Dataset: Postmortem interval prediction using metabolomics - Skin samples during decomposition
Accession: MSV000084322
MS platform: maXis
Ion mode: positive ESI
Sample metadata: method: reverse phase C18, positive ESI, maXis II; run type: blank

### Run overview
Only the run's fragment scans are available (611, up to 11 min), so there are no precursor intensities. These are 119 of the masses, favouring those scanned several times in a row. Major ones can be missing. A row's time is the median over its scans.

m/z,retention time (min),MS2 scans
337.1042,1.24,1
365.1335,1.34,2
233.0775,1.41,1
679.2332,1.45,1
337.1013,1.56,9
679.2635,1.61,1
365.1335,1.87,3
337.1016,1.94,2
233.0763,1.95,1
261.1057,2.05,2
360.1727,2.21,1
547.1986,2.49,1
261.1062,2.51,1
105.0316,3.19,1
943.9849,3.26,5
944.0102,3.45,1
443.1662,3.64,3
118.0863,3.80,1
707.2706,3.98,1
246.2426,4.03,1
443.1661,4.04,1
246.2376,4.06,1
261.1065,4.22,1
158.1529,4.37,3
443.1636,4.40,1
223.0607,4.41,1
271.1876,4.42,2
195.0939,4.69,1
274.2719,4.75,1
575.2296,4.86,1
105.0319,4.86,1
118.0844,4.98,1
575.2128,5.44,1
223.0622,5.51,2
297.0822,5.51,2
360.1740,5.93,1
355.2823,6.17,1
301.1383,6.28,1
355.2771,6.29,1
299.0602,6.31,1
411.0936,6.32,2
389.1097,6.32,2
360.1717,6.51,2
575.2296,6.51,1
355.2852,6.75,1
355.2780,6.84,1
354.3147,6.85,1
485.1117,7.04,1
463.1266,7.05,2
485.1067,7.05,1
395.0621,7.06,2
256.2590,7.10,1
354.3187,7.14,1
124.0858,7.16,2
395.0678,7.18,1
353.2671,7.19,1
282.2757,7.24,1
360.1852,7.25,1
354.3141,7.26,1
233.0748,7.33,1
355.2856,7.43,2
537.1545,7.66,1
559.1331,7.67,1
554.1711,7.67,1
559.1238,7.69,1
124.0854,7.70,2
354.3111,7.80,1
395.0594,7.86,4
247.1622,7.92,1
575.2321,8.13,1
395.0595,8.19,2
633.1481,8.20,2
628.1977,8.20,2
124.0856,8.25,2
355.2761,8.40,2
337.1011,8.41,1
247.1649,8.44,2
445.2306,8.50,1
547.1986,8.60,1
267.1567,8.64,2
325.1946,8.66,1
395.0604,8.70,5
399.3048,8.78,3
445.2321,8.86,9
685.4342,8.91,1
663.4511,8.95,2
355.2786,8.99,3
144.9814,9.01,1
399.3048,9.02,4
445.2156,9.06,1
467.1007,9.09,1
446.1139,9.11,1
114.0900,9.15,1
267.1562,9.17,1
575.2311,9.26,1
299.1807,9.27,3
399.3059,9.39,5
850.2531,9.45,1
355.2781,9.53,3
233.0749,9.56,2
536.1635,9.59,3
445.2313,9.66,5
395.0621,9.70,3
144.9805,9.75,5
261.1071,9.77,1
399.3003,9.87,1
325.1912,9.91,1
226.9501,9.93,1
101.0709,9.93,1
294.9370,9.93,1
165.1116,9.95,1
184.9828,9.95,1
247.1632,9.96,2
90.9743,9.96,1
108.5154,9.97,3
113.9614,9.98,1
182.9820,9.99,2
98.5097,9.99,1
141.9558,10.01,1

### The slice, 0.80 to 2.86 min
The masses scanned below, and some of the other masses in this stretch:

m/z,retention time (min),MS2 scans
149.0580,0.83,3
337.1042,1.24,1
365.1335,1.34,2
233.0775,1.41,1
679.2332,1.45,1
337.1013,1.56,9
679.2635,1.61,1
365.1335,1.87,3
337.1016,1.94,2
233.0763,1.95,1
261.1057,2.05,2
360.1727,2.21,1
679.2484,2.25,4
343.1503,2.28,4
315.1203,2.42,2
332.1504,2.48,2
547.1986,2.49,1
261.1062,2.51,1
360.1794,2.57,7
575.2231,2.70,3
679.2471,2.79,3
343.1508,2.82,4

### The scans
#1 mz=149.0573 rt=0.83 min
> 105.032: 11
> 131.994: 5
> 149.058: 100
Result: Tentative composition C7H10NaO2+. Confidence 0.57.

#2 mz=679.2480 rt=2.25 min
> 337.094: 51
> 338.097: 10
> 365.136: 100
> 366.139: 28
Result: Tentative composition C35H35N8O5S+. A better scan would help confirm this. Confidence 0.68.
Structure candidates for C35H34N8O5S [M+H]+, most likely first: [C-]#[N+]C(=Cc1cc2c(s1)-c1ccc(N(C)CCOC(=O)NCc3ccc(COc4nc(N)nc5nc[nH]c45)cc3)cc1C2(C)C)C(=O)OC, p=24% | COC(=O)C(C#N)=Cc1cc2c(s1)-c1ccc(N(C)CCOC(=O)NCc3ccc(COc4nc(N)nc5nc[nH]c45)cc3)cc1C2(C)C, p=7% | none of these, p=69%

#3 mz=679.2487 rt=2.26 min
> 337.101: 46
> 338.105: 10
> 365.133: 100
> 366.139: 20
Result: Tentative composition C35H35N8O5S+. A better scan would help confirm this. Confidence 0.66.
Structure candidates for C35H34N8O5S [M+H]+, most likely first: [C-]#[N+]C(=Cc1cc2c(s1)-c1ccc(N(C)CCOC(=O)NCc3ccc(COc4nc(N)nc5nc[nH]c45)cc3)cc1C2(C)C)C(=O)OC, p=24% | COC(=O)C(C#N)=Cc1cc2c(s1)-c1ccc(N(C)CCOC(=O)NCc3ccc(COc4nc(N)nc5nc[nH]c45)cc3)cc1C2(C)C, p=7% | none of these, p=69%

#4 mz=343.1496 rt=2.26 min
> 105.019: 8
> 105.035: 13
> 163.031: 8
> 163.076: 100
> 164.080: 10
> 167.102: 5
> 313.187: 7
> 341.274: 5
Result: Tentatively Di(propylene glycol) dibenzoate, CC(COCC(C)OC(=O)c1ccccc1)OC(=O)c1ccccc1 (C20H22O5, [M+H]+). Confidence 0.60. Likely class: Benzene and substituted derivatives.
Peak assignments: 105.019 C3H5O4+ | 105.035 C7H5O+ | 163.076 C10H11O2+
Structure candidates for C20H22O5 [M+H]+, most likely first: Di(propylene glycol) dibenzoate, CC(COCC(C)OC(=O)c1ccccc1)OC(=O)c1ccccc1, p=60% | 2-(2-benzoyloxypropoxy)propyl benzoate, CC(COC(=O)c1ccccc1)OCC(C)OC(=O)c1ccccc1, p=11% | 3-(3-benzoyloxypropoxy)propyl benzoate, O=C(OCCCOCCCOC(=O)c1ccccc1)c1ccccc1, p=10% | 2-(1-benzoyloxypropan-2-yloxy)propyl benzoate, CC(COC(=O)c1ccccc1)OC(C)COC(=O)c1ccccc1, p=9% | none of these, p=10%

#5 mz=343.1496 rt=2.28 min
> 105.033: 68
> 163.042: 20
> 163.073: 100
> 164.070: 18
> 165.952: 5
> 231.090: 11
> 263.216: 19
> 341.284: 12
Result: The ion is C20H23O5+. A better scan would help confirm this. Much of the strong signal is not assigned to this ion.

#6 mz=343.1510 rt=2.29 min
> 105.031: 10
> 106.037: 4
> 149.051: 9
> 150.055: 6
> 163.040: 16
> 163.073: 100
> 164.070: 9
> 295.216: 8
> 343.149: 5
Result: The ion is C20H23O5+. A better scan would help confirm this. Much of the strong signal is not assigned to this ion.

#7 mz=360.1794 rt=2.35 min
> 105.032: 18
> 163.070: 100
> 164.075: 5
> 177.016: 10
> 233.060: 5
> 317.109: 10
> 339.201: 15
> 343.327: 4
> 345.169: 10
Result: The ion is C20H26NO5+. A better scan would help confirm this. Much of the strong signal is not assigned to this ion.

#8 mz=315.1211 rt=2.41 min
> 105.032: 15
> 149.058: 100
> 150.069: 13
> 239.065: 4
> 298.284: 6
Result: Tentatively Diethylene glycol dibenzoate, O=C(OCCOCCOC(=O)c1ccccc1)c1ccccc1 (C18H18O5, [M+H]+). A better scan would help confirm this. Confidence 0.52.
Peak assignments: 149.058 C9H9O2+
Structure candidates for C18H18O5 [M+H]+, most likely first: Diethylene glycol dibenzoate, O=C(OCCOCCOC(=O)c1ccccc1)c1ccccc1, p=52% | none of these, p=48%

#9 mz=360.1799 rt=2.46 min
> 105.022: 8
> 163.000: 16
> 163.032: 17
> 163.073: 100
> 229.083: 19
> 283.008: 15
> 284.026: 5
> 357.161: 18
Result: The ion is C20H26NO5+. A better scan would help confirm this. Much of the strong signal is not assigned to this ion.

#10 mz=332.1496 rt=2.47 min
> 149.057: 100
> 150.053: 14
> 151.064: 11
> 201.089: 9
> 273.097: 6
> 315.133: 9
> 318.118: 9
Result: The ion is C18H22NO5+. A better scan would help confirm this. Much of the strong signal is not assigned to this ion.

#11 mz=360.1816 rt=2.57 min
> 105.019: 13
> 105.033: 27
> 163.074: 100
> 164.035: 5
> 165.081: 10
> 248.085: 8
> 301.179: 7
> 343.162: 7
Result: [M+NH4]+ of C20H22O5; probably Di(propylene glycol) dibenzoate, CC(COCC(C)OC(=O)c1ccccc1)OC(=O)c1ccccc1 or a near isomer. A better scan would help confirm this. Confidence 0.79.
Peak assignments: 105.019 C3H5O4+ | 105.033 C7H5O+ | 163.074 C10H11O2+ | 164.035 C8H6NO3+ | 301.179 C19H25O3+ loss of CHNO2
Structure candidates for C20H22O5 [M+NH4]+, most likely first: Di(propylene glycol) dibenzoate, CC(COCC(C)OC(=O)c1ccccc1)OC(=O)c1ccccc1, p=46% | 2-(2-benzoyloxypropoxy)propyl benzoate, CC(COC(=O)c1ccccc1)OCC(C)OC(=O)c1ccccc1, p=19% | 2-(1-benzoyloxypropan-2-yloxy)propyl benzoate, CC(COC(=O)c1ccccc1)OC(C)COC(=O)c1ccccc1, p=9% | 3-(3-benzoyloxypropoxy)propyl benzoate, O=C(OCCCOCCCOC(=O)c1ccccc1)c1ccccc1, p=8% | none of these, p=18%

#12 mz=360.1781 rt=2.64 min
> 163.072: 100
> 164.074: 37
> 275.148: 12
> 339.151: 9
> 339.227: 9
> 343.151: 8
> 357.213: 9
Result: Tentative composition C20H26NO5+. A better scan would help confirm this. Much of the strong signal is not assigned to this ion.

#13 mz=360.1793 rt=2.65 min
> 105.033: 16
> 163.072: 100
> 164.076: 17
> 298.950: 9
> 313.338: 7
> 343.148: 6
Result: Tentative composition C20H26NO5+. A better scan would help confirm this. Much of the strong signal is not assigned to this ion.

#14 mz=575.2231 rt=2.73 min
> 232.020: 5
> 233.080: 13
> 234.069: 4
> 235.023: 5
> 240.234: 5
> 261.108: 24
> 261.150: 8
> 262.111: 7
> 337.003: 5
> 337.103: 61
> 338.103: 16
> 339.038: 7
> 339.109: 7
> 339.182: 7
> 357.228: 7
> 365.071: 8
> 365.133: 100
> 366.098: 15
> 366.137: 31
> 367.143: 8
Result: Likely formula C31H36O9 ([M+Na]+, ion C31H36NaO9+). Confidence 0.76.
Peak assignments: 261.108 C13H18NaO4+ | 261.150 C16H21O3+ | 337.103 C18H18NaO5+ | 339.182 C18H27O6+ | 365.133 C20H22NaO5+

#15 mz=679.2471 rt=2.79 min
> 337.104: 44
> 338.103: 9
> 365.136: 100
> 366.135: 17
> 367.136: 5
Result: Ranked ion formulas (unconfirmed): C29H43O18+, score 0.13. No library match.

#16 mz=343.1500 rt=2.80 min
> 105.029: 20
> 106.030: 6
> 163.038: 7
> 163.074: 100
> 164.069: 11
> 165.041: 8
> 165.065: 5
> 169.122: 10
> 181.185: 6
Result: Tentatively Di(propylene glycol) dibenzoate, CC(COCC(C)OC(=O)c1ccccc1)OC(=O)c1ccccc1 (C20H22O5, [M+H]+). A better scan would help confirm this. Confidence 0.50.
Peak assignments: 163.038 C9H7O3+ | 163.074 C10H11O2+ | 169.122 C10H17O2+
Structure candidates for C20H22O5 [M+H]+, most likely first: Di(propylene glycol) dibenzoate, CC(COCC(C)OC(=O)c1ccccc1)OC(=O)c1ccccc1, p=50% | 2-(2-benzoyloxypropoxy)propyl benzoate, CC(COC(=O)c1ccccc1)OCC(C)OC(=O)c1ccccc1, p=4% | none of these, p=46%

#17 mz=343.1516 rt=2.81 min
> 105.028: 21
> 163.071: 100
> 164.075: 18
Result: The ion is C20H23O5+. A better scan would help confirm this. Much of the strong signal is not assigned to this ion.

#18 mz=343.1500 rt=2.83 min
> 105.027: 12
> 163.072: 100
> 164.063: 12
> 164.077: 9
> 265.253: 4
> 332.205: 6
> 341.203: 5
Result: The ion is C20H23O5+. A better scan would help confirm this. Much of the strong signal is not assigned to this ion.

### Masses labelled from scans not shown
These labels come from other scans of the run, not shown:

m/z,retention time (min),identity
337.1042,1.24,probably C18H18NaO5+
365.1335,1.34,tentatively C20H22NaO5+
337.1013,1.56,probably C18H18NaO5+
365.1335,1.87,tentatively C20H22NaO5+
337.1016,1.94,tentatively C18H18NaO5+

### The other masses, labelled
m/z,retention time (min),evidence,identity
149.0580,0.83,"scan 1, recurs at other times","tentatively C7H10NaO2+ (perhaps background, or a peak's tail)"
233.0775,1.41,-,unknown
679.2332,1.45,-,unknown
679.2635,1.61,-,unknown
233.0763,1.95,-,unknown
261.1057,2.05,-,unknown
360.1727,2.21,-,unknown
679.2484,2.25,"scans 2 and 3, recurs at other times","tentatively C35H35N8O5S+ (perhaps background, or a peak's tail)"
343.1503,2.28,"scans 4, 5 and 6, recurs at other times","tentatively Di(propylene glycol) dibenzoate, C20H22O5 [M+H]+, usually a lab contaminant (perhaps background, or a peak's tail)"
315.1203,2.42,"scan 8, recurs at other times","tentatively Diethylene glycol dibenzoate, C18H18O5 [M+H]+, usually a lab contaminant (perhaps background, or a peak's tail)"
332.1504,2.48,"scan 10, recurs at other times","probably C18H22NO5+ (the spectrum may be mixed) (perhaps background, or a peak's tail)"
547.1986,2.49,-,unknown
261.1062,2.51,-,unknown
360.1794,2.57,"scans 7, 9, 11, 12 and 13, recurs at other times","likely Di(propylene glycol) dibenzoate or an isomer, C20H22O5 [M+NH4]+, usually a lab contaminant (perhaps background, or a peak's tail)"
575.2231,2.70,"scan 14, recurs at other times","probably C31H36O9 [M+Na]+ (perhaps background, or a peak's tail)"
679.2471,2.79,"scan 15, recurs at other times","unknown (perhaps background, or a peak's tail)"
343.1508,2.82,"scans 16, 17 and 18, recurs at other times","tentatively Di(propylene glycol) dibenzoate, C20H22O5 [M+H]+, usually a lab contaminant (perhaps background, or a peak's tail)"